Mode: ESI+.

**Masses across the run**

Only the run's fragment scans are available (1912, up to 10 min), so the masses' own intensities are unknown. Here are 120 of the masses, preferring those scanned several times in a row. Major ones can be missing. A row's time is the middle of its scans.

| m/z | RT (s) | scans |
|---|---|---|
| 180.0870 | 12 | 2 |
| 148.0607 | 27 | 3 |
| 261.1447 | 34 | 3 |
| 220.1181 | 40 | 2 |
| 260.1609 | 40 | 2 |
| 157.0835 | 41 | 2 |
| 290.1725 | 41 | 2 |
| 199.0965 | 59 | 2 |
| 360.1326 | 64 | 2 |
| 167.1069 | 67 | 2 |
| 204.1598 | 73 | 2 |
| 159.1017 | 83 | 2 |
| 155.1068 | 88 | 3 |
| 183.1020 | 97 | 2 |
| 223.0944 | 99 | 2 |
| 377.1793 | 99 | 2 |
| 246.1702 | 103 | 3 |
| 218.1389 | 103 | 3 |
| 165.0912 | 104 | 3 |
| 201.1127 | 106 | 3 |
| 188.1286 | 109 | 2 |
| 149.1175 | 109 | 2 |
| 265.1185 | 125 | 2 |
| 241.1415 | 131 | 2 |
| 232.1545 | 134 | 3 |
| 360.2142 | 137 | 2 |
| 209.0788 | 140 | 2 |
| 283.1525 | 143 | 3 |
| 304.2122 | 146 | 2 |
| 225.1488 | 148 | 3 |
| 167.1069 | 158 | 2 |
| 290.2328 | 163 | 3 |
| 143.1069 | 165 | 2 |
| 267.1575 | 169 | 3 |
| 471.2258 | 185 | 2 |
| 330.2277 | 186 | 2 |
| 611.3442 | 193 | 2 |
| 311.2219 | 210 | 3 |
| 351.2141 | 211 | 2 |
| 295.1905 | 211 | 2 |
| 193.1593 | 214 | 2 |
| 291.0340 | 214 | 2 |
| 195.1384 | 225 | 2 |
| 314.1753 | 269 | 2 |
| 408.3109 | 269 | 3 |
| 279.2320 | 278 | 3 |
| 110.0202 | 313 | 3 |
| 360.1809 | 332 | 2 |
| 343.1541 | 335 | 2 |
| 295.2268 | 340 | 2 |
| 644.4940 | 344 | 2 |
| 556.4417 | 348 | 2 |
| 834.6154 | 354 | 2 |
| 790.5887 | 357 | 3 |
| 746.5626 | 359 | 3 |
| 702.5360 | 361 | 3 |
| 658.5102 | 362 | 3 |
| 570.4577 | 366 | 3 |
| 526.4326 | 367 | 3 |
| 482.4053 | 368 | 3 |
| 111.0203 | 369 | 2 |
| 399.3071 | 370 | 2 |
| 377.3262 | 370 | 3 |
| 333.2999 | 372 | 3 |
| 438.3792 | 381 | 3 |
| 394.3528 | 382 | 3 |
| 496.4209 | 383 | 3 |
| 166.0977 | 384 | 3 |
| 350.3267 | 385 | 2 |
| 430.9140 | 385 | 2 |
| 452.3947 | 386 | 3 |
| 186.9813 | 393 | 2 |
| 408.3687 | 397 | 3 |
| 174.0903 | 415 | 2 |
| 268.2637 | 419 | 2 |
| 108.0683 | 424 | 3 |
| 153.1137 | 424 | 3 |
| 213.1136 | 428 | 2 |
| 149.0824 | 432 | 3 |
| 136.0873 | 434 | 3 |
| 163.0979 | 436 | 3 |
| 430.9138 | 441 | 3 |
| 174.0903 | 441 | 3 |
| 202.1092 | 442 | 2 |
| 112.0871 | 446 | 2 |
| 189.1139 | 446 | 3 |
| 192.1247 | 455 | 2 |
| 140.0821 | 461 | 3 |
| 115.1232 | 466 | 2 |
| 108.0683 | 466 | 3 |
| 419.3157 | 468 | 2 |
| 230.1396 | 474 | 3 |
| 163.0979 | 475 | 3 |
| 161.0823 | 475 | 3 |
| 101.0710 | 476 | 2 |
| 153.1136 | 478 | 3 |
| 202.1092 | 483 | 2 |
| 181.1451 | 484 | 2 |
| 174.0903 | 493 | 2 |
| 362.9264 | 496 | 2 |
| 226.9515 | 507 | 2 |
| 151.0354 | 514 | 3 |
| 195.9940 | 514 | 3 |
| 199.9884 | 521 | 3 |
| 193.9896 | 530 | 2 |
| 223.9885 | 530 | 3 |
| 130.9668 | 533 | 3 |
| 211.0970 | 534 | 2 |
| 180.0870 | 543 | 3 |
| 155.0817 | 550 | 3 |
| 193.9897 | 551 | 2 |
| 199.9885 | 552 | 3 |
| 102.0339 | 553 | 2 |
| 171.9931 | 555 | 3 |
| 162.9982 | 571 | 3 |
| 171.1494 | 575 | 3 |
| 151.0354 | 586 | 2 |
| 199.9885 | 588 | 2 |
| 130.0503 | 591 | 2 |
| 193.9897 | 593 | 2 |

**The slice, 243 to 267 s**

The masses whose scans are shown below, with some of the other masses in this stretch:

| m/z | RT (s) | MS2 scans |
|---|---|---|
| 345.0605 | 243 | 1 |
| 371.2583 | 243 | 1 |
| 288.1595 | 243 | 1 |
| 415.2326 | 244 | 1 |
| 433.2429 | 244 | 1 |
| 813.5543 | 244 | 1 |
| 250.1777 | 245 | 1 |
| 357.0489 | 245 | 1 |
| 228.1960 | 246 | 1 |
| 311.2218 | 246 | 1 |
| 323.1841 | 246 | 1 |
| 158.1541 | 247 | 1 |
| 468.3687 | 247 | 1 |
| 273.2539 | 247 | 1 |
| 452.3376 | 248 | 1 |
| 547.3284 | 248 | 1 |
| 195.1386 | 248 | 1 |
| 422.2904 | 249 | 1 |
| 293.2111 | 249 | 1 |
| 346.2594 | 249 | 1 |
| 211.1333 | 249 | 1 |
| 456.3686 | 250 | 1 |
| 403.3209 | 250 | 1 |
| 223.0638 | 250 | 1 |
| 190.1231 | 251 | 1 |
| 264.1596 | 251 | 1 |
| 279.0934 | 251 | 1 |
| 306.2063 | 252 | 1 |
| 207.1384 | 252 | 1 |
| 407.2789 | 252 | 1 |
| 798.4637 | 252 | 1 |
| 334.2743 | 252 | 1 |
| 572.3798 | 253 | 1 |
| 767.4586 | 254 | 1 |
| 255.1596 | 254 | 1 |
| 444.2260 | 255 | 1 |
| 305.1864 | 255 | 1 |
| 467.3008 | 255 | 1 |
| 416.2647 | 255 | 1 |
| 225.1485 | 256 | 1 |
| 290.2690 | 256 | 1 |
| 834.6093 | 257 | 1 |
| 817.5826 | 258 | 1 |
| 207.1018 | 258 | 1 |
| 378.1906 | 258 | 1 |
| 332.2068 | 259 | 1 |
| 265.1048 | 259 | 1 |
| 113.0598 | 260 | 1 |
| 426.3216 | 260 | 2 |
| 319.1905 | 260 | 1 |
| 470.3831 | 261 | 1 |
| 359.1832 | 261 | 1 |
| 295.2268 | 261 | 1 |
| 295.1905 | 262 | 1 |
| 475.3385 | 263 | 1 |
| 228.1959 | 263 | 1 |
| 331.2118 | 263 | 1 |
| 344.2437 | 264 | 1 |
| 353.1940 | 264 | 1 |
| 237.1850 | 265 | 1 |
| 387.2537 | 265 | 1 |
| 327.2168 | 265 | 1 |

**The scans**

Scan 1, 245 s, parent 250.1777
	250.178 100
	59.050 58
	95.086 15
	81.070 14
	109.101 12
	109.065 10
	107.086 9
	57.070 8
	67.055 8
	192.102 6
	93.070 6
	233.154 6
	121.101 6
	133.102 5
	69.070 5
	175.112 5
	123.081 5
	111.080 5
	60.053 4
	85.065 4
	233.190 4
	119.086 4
[M+Na]+ of C13H25NO2; a weak lead is 13-aminotridec-8-enoic acid, NCCCCC=CCCCCCCC(=O)O or something close to it. This ion alone may not settle the call. (p = 0.62).
Fragment ions:
250.178 = C13H25NNaO2+ precursor
133.102 = C10H13+
123.081 = C8H11O+
121.101 = C9H13+
119.086 = C9H11+
111.080 = C7H11O+
109.101 = C8H13+
109.065 = C7H9O+
107.086 = C8H11+
95.086 = C7H11+
93.070 = C7H9+
85.065 = C5H9O+
81.070 = C6H9+
69.070 = C5H9+
67.055 = C5H7+
59.050 = C3H7O+
57.070 = C4H9+

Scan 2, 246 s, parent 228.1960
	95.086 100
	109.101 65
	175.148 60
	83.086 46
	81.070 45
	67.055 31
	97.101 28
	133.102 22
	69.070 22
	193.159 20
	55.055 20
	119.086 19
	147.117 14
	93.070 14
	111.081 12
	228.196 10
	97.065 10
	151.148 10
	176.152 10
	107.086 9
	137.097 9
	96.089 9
Comes out with scan 1, and the two masses fit one molecule, C13H25NO2, as [M+Na]+ there and [M+H]+ here. The ion is then C13H26NO2+.
Fragment ions:
228.196 = C13H26NO2+ precursor
193.159 = C13H21O+ loss of H2O + NH3
175.148 = C13H19+ loss of 2 H2O + NH3
151.148 = C11H19+ loss of C2H7NO2
147.117 = C11H15+
133.102 = C10H13+
119.086 = C9H11+
111.081 = C7H11O+
109.101 = C8H13+
107.086 = C8H11+
97.101 = C7H13+
97.065 = C6H9O+
95.086 = C7H11+
93.070 = C7H9+
83.086 = C6H11+
81.070 = C6H9+
69.070 = C5H9+
67.055 = C5H7+
55.055 = C4H7+

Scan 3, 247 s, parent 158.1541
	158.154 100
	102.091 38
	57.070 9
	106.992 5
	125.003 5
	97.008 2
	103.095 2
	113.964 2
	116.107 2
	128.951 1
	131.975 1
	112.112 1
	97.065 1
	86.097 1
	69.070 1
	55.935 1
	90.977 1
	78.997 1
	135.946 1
Ion formula C9H20NO+; adduct and structure open. (p = 1.00).
Fragment ions:
158.154 = C9H20NO+ precursor
102.091 = C5H12NO+ loss of C4H8
57.070 = C4H9+

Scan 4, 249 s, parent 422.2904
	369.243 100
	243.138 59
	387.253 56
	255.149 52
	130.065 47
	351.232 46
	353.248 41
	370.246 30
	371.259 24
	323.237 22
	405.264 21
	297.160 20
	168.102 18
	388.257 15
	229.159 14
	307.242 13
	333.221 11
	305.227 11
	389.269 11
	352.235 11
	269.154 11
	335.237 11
Ion formula C24H40NO5+; adduct and structure open. (p = 0.99). Likely class: Steroids and steroid derivatives.
Fragment ions:
405.264 = C24H37O5+ loss of NH3
387.253 = C24H35O4+ loss of H2O + NH3
369.243 = C24H33O3+ loss of 2 H2O + NH3
351.232 = C24H31O2+
333.221 = C24H29O+
323.237 = C23H31O+
307.242 = C23H31+
305.227 = C23H29+
229.159 = C16H21O+
168.102 = C9H14NO2+

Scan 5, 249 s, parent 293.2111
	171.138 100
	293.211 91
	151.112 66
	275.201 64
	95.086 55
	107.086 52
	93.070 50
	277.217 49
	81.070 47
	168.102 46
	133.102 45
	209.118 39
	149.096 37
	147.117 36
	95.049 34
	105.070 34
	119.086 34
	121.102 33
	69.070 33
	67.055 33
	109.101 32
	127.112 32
Ion formula C18H29O3+; adduct and structure open. (p = 1.00).
Fragment ions:
293.211 = C18H29O3+ precursor
275.201 = C18H27O2+ loss of H2O
209.118 = C12H17O3+ loss of C6H12
171.138 = C10H19O2+
151.112 = C10H15O+
149.096 = C10H13O+
147.117 = C11H15+
133.102 = C10H13+
127.112 = C8H15O+
121.102 = C9H13+
119.086 = C9H11+
109.101 = C8H13+
107.086 = C8H11+
105.070 = C8H9+
95.086 = C7H11+
95.049 = C6H7O+
93.070 = C7H9+
81.070 = C6H9+
69.070 = C5H9+
67.055 = C5H7+

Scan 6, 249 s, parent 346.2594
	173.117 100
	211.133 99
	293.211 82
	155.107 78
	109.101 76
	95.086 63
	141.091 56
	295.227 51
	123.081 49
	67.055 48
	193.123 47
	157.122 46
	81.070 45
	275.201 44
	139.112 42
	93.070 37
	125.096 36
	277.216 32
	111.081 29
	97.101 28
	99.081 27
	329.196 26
Likely formula C18H32O5 ([M+NH4]+, ion C18H36NO5+). (p = 0.97).
Fragment ions:
293.211 = C18H29O3+ loss of 2 H2O + NH3
275.201 = C18H27O2+
173.117 = C9H17O3+
157.122 = C9H17O2+
155.107 = C9H15O2+
141.091 = C8H13O2+
139.112 = C9H15O+
125.096 = C8H13O+
123.081 = C8H11O+
111.081 = C7H11O+
109.101 = C8H13+
99.081 = C6H11O+
97.101 = C7H13+
95.086 = C7H11+
93.070 = C7H9+
81.070 = C6H9+
67.055 = C5H7+

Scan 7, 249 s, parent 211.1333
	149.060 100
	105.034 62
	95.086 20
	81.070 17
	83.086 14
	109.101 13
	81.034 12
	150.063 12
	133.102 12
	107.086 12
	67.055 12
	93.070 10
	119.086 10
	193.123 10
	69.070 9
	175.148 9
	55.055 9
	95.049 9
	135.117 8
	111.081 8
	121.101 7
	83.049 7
Ion formula C12H19O3+; adduct and structure open. (p = 1.00).
Fragment ions:
193.123 = C12H17O2+ loss of H2O
149.060 = C9H9O2+
135.117 = C10H15+ loss of C2H4O3
133.102 = C10H13+ loss of C2H6O3
121.101 = C9H13+ loss of C3H6O3
119.086 = C9H11+ loss of C3H8O3
111.081 = C7H11O+
109.101 = C8H13+
107.086 = C8H11+
105.034 = C7H5O+
95.086 = C7H11+
95.049 = C6H7O+
93.070 = C7H9+
83.086 = C6H11+
83.049 = C5H7O+
81.070 = C6H9+
81.034 = C5H5O+
69.070 = C5H9+
67.055 = C5H7+
55.055 = C4H7+

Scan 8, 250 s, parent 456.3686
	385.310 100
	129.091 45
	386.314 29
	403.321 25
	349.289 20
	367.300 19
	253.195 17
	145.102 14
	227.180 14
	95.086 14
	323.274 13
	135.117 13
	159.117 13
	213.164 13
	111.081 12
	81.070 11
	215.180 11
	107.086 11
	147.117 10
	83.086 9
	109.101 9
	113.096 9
[M+NH4]+ of C26H46O5; a weak lead is CC(O)C(O)CCC(C)C1CCC2C3C(O)CC4CC(O)CCC4(C)C3CC(O)C12C or something close to it. (p = 0.52).
Fragment ions:
403.321 = C26H43O3+ loss of 2 H2O + NH3
385.310 = C26H41O2+
367.300 = C26H39O+
323.274 = C24H35+
227.180 = C17H23+
215.180 = C16H23+
213.164 = C16H21+
159.117 = C12H15+
147.117 = C11H15+
145.102 = C11H13+
135.117 = C10H15+
129.091 = C7H13O2+
113.096 = C7H13O+
111.081 = C7H11O+
109.101 = C8H13+
107.086 = C8H11+
95.086 = C7H11+
83.086 = C6H11+
81.070 = C6H9+
Chance of each structure for C26H46O5 [M+NH4]+:
CC(O)C(O)CCC(C)C1CCC2C3C(O)CC4CC(O)CCC4(C)C3CC(O)C12C: 0.22
CC(CCC(O)CCO)C1CCC2C3C(O)CC4CC(O)CCC4(C)C3CC(O)C12C: 0.13
not listed: 0.65

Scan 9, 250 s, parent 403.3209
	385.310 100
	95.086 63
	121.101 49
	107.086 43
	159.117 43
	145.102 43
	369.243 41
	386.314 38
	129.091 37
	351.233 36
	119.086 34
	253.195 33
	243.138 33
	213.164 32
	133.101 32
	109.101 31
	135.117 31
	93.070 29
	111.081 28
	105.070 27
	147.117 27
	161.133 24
Elutes with scan 8, and the two masses fit one molecule, C26H46O5, as [M+NH4]+ there and [M+H-2H2O]+ here. The ion is then C26H43O3+.
Fragment ions:
385.310 = C26H41O2+ loss of H2O
213.164 = C16H21+
161.133 = C12H17+
159.117 = C12H15+
147.117 = C11H15+
145.102 = C11H13+
135.117 = C10H15+
133.101 = C10H13+
129.091 = C7H13O2+
121.101 = C9H13+
119.086 = C9H11+
111.081 = C7H11O+
109.101 = C8H13+
107.086 = C8H11+
105.070 = C8H9+
95.086 = C7H11+
93.070 = C7H9+

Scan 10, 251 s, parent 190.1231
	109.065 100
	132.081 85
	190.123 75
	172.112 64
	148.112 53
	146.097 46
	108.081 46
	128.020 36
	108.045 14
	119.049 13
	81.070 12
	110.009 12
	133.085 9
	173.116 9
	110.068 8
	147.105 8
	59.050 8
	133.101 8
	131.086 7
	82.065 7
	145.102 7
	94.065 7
Likely formula C12H15NO ([M+H]+, ion C12H16NO+). (p = 0.89).
Fragment ions:
190.123 = C12H16NO+ precursor
172.112 = C12H14N+ loss of H2O
148.112 = C10H14N+ loss of C2H2O
146.097 = C10H12N+ loss of C2H4O
145.102 = C11H13+ loss of CH3NO
133.101 = C10H13+ loss of C2H3NO
132.081 = C9H10N+ loss of C3H6O
131.086 = C10H11+ loss of C2H5NO
119.049 = C8H7O+ loss of C4H9N
109.065 = C7H9O+ loss of C5H7N
108.081 = C7H10N+ loss of C5H6O
108.045 = C6H6NO+ loss of C6H10
94.065 = C6H8N+ loss of C6H8O
82.065 = C5H8N+
81.070 = C6H9+
59.050 = C3H7O+

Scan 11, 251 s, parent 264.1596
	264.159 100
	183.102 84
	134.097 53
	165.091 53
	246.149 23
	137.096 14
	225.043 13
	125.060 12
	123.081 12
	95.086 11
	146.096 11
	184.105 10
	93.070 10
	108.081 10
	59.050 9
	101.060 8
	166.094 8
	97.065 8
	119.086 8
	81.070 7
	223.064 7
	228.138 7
Ion formula C15H22NO3+; adduct and structure open. (p = 0.99).
Fragment ions:
264.159 = C15H22NO3+ precursor
246.149 = C15H20NO2+ loss of H2O
228.138 = C15H18NO+ loss of 2 H2O
183.102 = C10H15O3+ loss of C5H7N
165.091 = C10H13O2+ loss of C5H9NO
146.096 = C10H12N+
137.096 = C9H13O+
134.097 = C9H12N+
125.060 = C7H9O2+
123.081 = C8H11O+
119.086 = C9H11+
108.081 = C7H10N+
101.060 = C5H9O2+
97.065 = C6H9O+
95.086 = C7H11+
93.070 = C7H9+
81.070 = C6H9+
59.050 = C3H7O+

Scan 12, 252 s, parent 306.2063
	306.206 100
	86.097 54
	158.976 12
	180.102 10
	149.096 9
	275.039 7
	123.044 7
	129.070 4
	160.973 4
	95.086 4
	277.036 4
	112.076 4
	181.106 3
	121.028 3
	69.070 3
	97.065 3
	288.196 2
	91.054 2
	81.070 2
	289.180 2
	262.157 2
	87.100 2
Ion formula C18H28NO3+; adduct and structure open. (p = 0.98).
Fragment ions:
306.206 = C18H28NO3+ precursor
289.180 = C18H25O3+ loss of NH3
288.196 = C18H26NO2+ loss of H2O
180.102 = C10H14NO2+
149.096 = C10H13O+
129.070 = C10H9+
123.044 = C7H7O2+
121.028 = C7H5O2+
112.076 = C6H10NO+
97.065 = C6H9O+
95.086 = C7H11+
91.054 = C7H7+
86.097 = C5H12N+
81.070 = C6H9+
69.070 = C5H9+

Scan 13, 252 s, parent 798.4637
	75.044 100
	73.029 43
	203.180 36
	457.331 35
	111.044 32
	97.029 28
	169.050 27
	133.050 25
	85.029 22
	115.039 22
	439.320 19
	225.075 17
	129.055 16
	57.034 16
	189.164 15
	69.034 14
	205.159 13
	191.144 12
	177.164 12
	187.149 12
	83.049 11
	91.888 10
Likely formula C41H64O14 ([M+NH4]+, ion C41H68NO14+). (p = 0.97).
Fragment ions:
457.331 = C29H45O4+
439.320 = C29H43O3+
225.075 = C11H13O5+
205.159 = C14H21O+
203.180 = C15H23+
191.144 = C13H19O+
189.164 = C14H21+
187.149 = C14H19+
177.164 = C13H21+
169.050 = C8H9O4+
133.050 = C5H9O4+
129.055 = C6H9O3+
115.039 = C5H7O3+
111.044 = C6H7O2+
97.029 = C5H5O2+
85.029 = C4H5O2+
83.049 = C5H7O+
75.044 = C3H7O2+
73.029 = C3H5O2+
69.034 = C4H5O+
57.034 = C3H5O+

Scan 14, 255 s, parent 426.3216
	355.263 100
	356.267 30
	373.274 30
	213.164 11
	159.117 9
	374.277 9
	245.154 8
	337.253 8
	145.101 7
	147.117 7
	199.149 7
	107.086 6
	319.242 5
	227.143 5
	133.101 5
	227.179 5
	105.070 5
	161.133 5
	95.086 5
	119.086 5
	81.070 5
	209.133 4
cholic acid, C24H40O5, [M+NH4]+, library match (level 2). SMILES CC(CCC(=O)O)C1CCC2C3C(O)CC4CC(O)CCC4(C)C3CC(O)C12C.
Fragment ions:
373.274 = C24H37O3+ loss of 2 H2O + NH3
355.263 = C24H35O2+
337.253 = C24H33O+
227.179 = C17H23+
227.143 = C16H19O+
213.164 = C16H21+
209.133 = C16H17+
199.149 = C15H19+
161.133 = C12H17+
159.117 = C12H15+
147.117 = C11H15+
145.101 = C11H13+
133.101 = C10H13+
119.086 = C9H11+
107.086 = C8H11+
105.070 = C8H9+
95.086 = C7H11+
81.070 = C6H9+

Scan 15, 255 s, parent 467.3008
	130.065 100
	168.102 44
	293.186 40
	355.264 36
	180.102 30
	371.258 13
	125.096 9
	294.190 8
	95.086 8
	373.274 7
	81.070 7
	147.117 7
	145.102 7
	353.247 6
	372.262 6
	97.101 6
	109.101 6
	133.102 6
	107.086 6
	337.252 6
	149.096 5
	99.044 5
Small ions: 149.096 C10H13O+, 147.117 C11H15+, 145.102 C11H13+, 133.102 C10H13+, 130.065 C9H8N+, 125.096 C8H13O+, 109.101 C8H13+, 107.086 C8H11+, 99.044 C5H7O2+, 97.101 C7H13+, 95.086 C7H11+, 81.070 C6H9+. Often a marker: 130.065 (indole methylene); isomers are possible. Formula: undetermined. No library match.

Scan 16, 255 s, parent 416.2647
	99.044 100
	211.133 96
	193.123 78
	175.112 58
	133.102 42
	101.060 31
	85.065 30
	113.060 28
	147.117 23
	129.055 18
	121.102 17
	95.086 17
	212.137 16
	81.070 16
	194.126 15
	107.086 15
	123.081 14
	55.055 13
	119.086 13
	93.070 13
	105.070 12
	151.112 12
Likely formula C21H34O7 ([M+NH4]+, ion C21H38NO7+). (p = 0.93).
Fragment ions:
211.133 = C12H19O3+
193.123 = C12H17O2+
175.112 = C12H15O+
151.112 = C10H15O+
147.117 = C11H15+
133.102 = C10H13+
129.055 = C6H9O3+
123.081 = C8H11O+
121.102 = C9H13+
119.086 = C9H11+
113.060 = C6H9O2+
107.086 = C8H11+
105.070 = C8H9+
101.060 = C5H9O2+
99.044 = C5H7O2+
95.086 = C7H11+
93.070 = C7H9+
85.065 = C5H9O+
81.070 = C6H9+
55.055 = C4H7+

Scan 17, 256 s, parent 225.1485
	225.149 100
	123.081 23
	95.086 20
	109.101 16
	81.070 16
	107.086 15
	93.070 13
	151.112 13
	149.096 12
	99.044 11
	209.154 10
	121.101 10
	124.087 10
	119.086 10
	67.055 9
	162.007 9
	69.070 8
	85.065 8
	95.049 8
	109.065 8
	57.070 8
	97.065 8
The ion is best explained as C13H21O3+.
Fragment ions:
225.149 = C13H21O3+ precursor
151.112 = C10H15O+ loss of C3H6O2
149.096 = C10H13O+ loss of C3H8O2
123.081 = C8H11O+
121.101 = C9H13+
119.086 = C9H11+
109.101 = C8H13+
109.065 = C7H9O+
107.086 = C8H11+
99.044 = C5H7O2+
97.065 = C6H9O+
95.086 = C7H11+
95.049 = C6H7O+
93.070 = C7H9+
85.065 = C5H9O+
81.070 = C6H9+
69.070 = C5H9+
67.055 = C5H7+
57.070 = C4H9+

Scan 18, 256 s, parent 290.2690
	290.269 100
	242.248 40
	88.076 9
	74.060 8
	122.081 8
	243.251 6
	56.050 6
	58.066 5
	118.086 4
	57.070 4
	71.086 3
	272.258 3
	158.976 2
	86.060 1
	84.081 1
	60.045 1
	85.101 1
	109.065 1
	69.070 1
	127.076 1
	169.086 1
Ion formula C16H36NO3+; adduct and structure open. (p = 0.99). Likely class: Organonitrogen compounds.
Fragment ions:
290.269 = C16H36NO3+ precursor
272.258 = C16H34NO2+ loss of H2O
242.248 = C15H32NO+ loss of CH4O2
122.081 = C4H12NO3+
118.086 = C5H12NO2+
88.076 = C4H10NO+
74.060 = C3H8NO+
71.086 = C5H11+
58.066 = C3H8N+
57.070 = C4H9+
56.050 = C3H6N+

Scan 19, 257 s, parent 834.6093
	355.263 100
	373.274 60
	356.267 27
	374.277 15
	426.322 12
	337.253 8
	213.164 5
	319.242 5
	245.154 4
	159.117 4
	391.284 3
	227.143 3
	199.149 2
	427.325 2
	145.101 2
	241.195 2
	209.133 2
Elutes with scan 14, and the two masses fit one molecule, C24H40O5, as [M+NH4]+ there and [2M+NH4]+ here. That would make the ion C48H84NO10+.
Fragment ions:
426.322 = C24H44NO5+
373.274 = C24H37O3+
355.263 = C24H35O2+
337.253 = C24H33O+
319.242 = C24H31+
245.154 = C16H21O2+
213.164 = C16H21+

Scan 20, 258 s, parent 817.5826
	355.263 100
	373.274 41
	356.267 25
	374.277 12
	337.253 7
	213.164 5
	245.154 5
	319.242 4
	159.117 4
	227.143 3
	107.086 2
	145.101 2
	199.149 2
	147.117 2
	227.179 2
Comes out with scan 14, and together they fit one molecule, C24H40O5, as [M+NH4]+ there and [2M+H]+ here. So this ion is probably C48H81O10+.
Fragment ions:
373.274 = C24H37O3+
355.263 = C24H35O2+
337.253 = C24H33O+
245.154 = C16H21O2+
213.164 = C16H21+

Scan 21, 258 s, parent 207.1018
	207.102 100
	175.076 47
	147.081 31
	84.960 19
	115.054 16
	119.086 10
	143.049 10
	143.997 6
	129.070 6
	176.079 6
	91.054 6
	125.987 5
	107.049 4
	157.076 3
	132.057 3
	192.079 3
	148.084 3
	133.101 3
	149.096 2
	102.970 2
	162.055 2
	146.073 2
Best ion formula, uncertain: C12H15O3+. May be an in-source fragment. (p = 0.56).
Fragment ions:
207.102 = C12H15O3+ precursor
175.076 = C11H11O2+ loss of CH4O
149.096 = C10H13O+ loss of C2H2O2
147.081 = C10H11O+ loss of C2H4O2
143.049 = C10H7O+
133.101 = C10H13+ loss of C2H2O3
129.070 = C10H9+ loss of C2H6O3
119.086 = C9H11+ loss of C3H4O3
115.054 = C9H7+ loss of C3H8O3
107.049 = C7H7O+
91.054 = C7H7+

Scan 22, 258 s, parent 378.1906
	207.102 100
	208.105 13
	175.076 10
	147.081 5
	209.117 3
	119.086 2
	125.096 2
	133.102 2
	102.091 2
Likely formula C20H24O6 ([M+NH4]+, ion C20H28NO6+). (p = 0.74).
Fragment ions:
207.102 = C12H15O3+
175.076 = C11H11O2+
147.081 = C10H11O+
Chance of each structure for C20H24O6 [M+NH4]+:
COc1cc(C2CC(C)c3cc(OC)c(O)c(OC)c32)cc(OC)c1O: 0.17
COc1cc(C=CC(C)c2cc(OC)c(O)c(OC)c2)cc(OC)c1O: 0.09
COc1cc(C2CCCc3cc(OC)c(O)c(OC)c32)cc(OC)c1O (in silico): 0.03
not listed: 0.71

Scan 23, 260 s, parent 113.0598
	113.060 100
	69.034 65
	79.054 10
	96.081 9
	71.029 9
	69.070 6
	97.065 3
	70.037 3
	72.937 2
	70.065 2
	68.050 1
Ion formula C6H9O2+; adduct and structure open. (p = 1.00).
Fragment ions:
113.060 = C6H9O2+ precursor
69.070 = C5H9+ loss of CO2
69.034 = C4H5O+ loss of C2H4O
Chance of each structure for C6H10O3 [M+H-H2O]+:
(Hydroxyethyl)methacrylate, C=C(C)C(=O)OCCO: 0.38
not listed: 0.62

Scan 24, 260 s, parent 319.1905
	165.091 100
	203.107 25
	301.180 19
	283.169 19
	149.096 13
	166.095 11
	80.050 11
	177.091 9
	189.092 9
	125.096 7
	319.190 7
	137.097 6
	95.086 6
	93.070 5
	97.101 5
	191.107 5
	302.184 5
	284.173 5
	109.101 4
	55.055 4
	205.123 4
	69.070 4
Ion formula C19H27O4+; adduct and structure open. (p = 1.00).
Fragment ions:
319.190 = C19H27O4+ precursor
301.180 = C19H25O3+ loss of H2O
283.169 = C19H23O2+ loss of 2 H2O
205.123 = C13H17O2+
203.107 = C13H15O2+
191.107 = C12H15O2+
189.092 = C12H13O2+
177.091 = C11H13O2+
165.091 = C10H13O2+
149.096 = C10H13O+
137.097 = C9H13O+
125.096 = C8H13O+
109.101 = C8H13+
97.101 = C7H13+
95.086 = C7H11+
93.070 = C7H9+
55.055 = C4H7+

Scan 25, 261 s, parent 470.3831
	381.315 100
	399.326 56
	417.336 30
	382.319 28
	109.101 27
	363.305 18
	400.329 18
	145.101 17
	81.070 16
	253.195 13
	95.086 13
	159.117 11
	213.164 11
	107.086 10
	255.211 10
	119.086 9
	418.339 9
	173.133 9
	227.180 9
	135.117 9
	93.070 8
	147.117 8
Likely formula C27H48O5 ([M+NH4]+, ion C27H52NO5+). (p = 0.99). Likely class: Steroids and steroid derivatives.
Fragment ions:
417.336 = C27H45O3+ loss of 2 H2O + NH3
399.326 = C27H43O2+
381.315 = C27H41O+
255.211 = C19H27+
253.195 = C19H25+
227.180 = C17H23+
213.164 = C16H21+
173.133 = C13H17+
159.117 = C12H15+
147.117 = C11H15+
145.101 = C11H13+
135.117 = C10H15+
119.086 = C9H11+
109.101 = C8H13+
107.086 = C8H11+
95.086 = C7H11+
93.070 = C7H9+
81.070 = C6H9+
Chance of each structure for C27H48O5 [M+NH4]+:
5beta-Bufol, CC(CCCC(C)(O)CO)C1CCC2C3C(O)CC4CC(O)CCC4(C)C3CC(O)C12C: 0.14
5b-Cholestane-3a,7a,12a,24,25-pentol, CC(CCC(O)C(C)(C)O)C1CCC2C3C(O)CC4CC(O)CCC4(C)C3CC(O)C12C: 0.08
5b-Cholestane-3a,7a,12a,23R,25-pentol, CC(CC(O)CC(C)(C)O)C1CCC2C3C(O)CC4CC(O)CCC4(C)C3CC(O)C12C: 0.05
5beta-cholestane-3alpha,7alpha,12alpha,24,26-pentol, CC(CO)C(O)CCC(C)C1CCC2C3C(O)CC4CC(O)CCC4(C)C3CC(O)C12C: 0.04
not listed: 0.69

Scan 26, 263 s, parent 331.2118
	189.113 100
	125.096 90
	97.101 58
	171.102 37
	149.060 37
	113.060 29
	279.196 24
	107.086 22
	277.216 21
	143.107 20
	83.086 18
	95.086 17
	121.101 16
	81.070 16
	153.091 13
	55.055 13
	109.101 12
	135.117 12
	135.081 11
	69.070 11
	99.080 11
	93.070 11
Likely formula C17H30O6 ([M+H]+, ion C17H31O6+). (p = 0.93).
Fragment ions:
189.113 = C9H17O4+
171.102 = C9H15O3+
153.091 = C9H13O2+
149.060 = C9H9O2+
143.107 = C8H15O2+
135.117 = C10H15+
135.081 = C9H11O+
125.096 = C8H13O+
121.101 = C9H13+
113.060 = C6H9O2+
109.101 = C8H13+
107.086 = C8H11+
99.080 = C6H11O+
97.101 = C7H13+
95.086 = C7H11+
93.070 = C7H9+
83.086 = C6H11+
81.070 = C6H9+
69.070 = C5H9+
55.055 = C4H7+
Chance of each structure for C17H30O6 [M+H]+:
O=C(O)CCCCCCCOC(=O)CCCCCCCC(=O)O (in silico): 0.10
not listed: 0.90

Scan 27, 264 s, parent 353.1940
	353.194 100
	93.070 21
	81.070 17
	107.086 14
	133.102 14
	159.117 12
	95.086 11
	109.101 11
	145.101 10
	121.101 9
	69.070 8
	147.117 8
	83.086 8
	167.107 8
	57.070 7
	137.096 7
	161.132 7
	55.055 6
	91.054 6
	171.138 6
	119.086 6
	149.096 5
Elutes with scan 26, and together they fit one molecule, C17H30O6, as [M+H]+ there and [M+Na]+ here. The ion is then C17H30NaO6+.
Fragment ions:
353.194 = C17H30NaO6+ precursor
171.138 = C10H19O2+
167.107 = C10H15O2+
161.132 = C12H17+
159.117 = C12H15+
149.096 = C10H13O+
147.117 = C11H15+
145.101 = C11H13+
137.096 = C9H13O+
133.102 = C10H13+
121.101 = C9H13+
119.086 = C9H11+
109.101 = C8H13+
107.086 = C8H11+
95.086 = C7H11+
93.070 = C7H9+
91.054 = C7H7+
83.086 = C6H11+
81.070 = C6H9+
69.070 = C5H9+
57.070 = C4H9+
55.055 = C4H7+

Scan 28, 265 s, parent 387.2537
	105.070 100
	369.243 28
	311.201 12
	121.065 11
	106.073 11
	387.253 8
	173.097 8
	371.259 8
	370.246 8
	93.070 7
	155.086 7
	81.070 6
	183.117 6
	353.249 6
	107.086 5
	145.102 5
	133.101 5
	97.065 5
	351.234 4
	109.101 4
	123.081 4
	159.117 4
Ion formula C24H35O4+; adduct and structure open. (p = 0.99).
Fragment ions:
387.253 = C24H35O4+ precursor
369.243 = C24H33O3+ loss of H2O
311.201 = C21H27O2+ loss of C3H8O2
183.117 = C14H15+
173.097 = C12H13O+
155.086 = C12H11+
145.102 = C11H13+
133.101 = C10H13+
121.065 = C8H9O+
109.101 = C8H13+
107.086 = C8H11+
105.070 = C8H9+
97.065 = C6H9O+
93.070 = C7H9+
81.070 = C6H9+

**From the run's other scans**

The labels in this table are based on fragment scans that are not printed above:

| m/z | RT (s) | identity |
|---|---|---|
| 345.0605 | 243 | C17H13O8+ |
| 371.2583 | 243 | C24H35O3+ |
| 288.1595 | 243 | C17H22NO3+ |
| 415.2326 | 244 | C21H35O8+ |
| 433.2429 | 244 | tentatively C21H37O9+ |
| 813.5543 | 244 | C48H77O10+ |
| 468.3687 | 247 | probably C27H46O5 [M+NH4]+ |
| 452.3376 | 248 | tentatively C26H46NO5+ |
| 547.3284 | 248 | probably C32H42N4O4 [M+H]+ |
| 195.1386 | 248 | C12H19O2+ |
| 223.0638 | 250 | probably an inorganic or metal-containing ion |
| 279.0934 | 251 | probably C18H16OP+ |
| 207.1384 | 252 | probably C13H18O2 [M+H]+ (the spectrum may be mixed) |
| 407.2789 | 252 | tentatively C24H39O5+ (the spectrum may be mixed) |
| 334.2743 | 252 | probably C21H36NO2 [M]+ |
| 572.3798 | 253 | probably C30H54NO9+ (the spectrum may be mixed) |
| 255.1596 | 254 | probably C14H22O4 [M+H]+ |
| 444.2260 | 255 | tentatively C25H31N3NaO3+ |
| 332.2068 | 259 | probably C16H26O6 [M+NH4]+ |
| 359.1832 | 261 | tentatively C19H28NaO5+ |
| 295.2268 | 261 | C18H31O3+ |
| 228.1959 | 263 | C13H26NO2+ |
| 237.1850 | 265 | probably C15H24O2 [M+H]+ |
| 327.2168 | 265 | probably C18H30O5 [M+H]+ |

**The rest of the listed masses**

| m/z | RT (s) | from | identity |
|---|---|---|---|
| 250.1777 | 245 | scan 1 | tentatively 13-aminotridec-8-enoic acid or an isomer, C13H25NO2 [M+Na]+ |
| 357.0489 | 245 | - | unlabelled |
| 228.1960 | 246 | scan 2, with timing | probably [M+H]+ of the molecule that gives 250.1777 (tentatively 13-aminotridec-8-enoic acid or an isomer) |
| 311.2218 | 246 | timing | probably [M+H-H2O]+ of the molecule that gives 346.2594 (C18H32O5) |
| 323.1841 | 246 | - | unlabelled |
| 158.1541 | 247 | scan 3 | C9H20NO+ |
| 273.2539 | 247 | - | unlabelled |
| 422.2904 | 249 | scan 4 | C24H40NO5+ |
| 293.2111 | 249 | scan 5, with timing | probably [M+H-2H2O]+ of the molecule that gives 346.2594 (C18H32O5) |
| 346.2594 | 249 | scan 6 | probably C18H32O5 [M+NH4]+ |
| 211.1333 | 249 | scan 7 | C12H19O3+ |
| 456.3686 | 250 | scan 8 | tentatively CC(O)C(O)CCC(C)C1CCC2C3C(O)CC4CC(O)CCC4(C)C3CC(O)C12C or an isomer, C26H46O5 [M+NH4]+ |
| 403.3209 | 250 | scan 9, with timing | probably [M+H-2H2O]+ of the molecule that gives 456.3686 (C26H46O5) |
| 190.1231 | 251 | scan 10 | probably C12H15NO [M+H]+ |
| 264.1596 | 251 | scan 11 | C15H22NO3+ |
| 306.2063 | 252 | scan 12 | C18H28NO3+ |
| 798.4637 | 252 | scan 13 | probably C41H64O14 [M+NH4]+ |
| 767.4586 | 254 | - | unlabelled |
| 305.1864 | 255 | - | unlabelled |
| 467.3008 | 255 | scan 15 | unlabelled |
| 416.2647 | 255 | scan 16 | probably C21H34O7 [M+NH4]+ |
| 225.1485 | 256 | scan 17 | C13H21O3+ |
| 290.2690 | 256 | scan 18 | C16H36NO3+ |
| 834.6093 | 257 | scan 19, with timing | probably [2M+NH4]+ of the molecule that gives 426.3216 (putatively cholic acid) |
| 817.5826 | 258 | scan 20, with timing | probably [2M+H]+ of the molecule that gives 426.3216 (putatively cholic acid) |
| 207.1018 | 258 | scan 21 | tentatively C12H15O3+ |
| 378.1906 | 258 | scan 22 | probably C20H24O6 [M+NH4]+ |
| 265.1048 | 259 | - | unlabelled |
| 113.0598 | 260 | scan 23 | C6H9O2+ |
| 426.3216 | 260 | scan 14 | putatively cholic acid, C24H40O5 [M+NH4]+ |
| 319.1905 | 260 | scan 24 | C19H27O4+ |
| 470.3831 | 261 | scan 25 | probably C27H48O5 [M+NH4]+ |
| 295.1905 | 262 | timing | probably [M+H-2H2O]+ of the molecule that gives 331.2118 (C17H30O6) |
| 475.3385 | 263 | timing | probably [M+Na]+ of the molecule that gives 470.3831 (C27H48O5) |
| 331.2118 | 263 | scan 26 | probably C17H30O6 [M+H]+ |
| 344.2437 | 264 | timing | probably [M+NH4]+ of the molecule that gives 327.2168 (C18H30O5) |
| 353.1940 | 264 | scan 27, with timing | probably [M+Na]+ of the molecule that gives 331.2118 (C17H30O6) |
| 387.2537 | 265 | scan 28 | C24H35O4+ |

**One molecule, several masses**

- At 245 s, 2 masses probably come from one molecule, tentatively 13-aminotridec-8-enoic acid or an isomer (C13H25NO2): 250.1777 [M+Na]+ and 228.1960 [M+H]+.
- At 249 s, 3 masses probably come from one molecule, C18H32O5: 346.2594 [M+NH4]+, 311.2218 [M+H-H2O]+ and 293.2111 [M+H-2H2O]+.
- At 250 s, 2 masses probably come from one molecule, tentatively CC(O)C(O)CCC(C)C1CCC2C3C(O)CC4CC(O)CCC4(C)C3CC(O)C12C or an isomer (C26H46O5): 456.3686 [M+NH4]+ and 403.3209 [M+H-2H2O]+.
- At 260 s, 3 masses probably come from one molecule, putatively cholic acid (C24H40O5): 426.3216 [M+NH4]+, 817.5826 [2M+H]+ and 834.6093 [2M+NH4]+.
- At 261 s, 2 masses probably come from one molecule, C27H48O5: 470.3831 [M+NH4]+ and 475.3385 [M+Na]+.
- At 263 s, 3 masses probably come from one molecule, C17H30O6: 331.2118 [M+H]+, 353.1940 [M+Na]+ and 295.1905 [M+H-2H2O]+.
- At 265 s, 2 masses probably come from one molecule, C18H30O5: 327.2168 [M+H]+ and 344.2437 [M+NH4]+.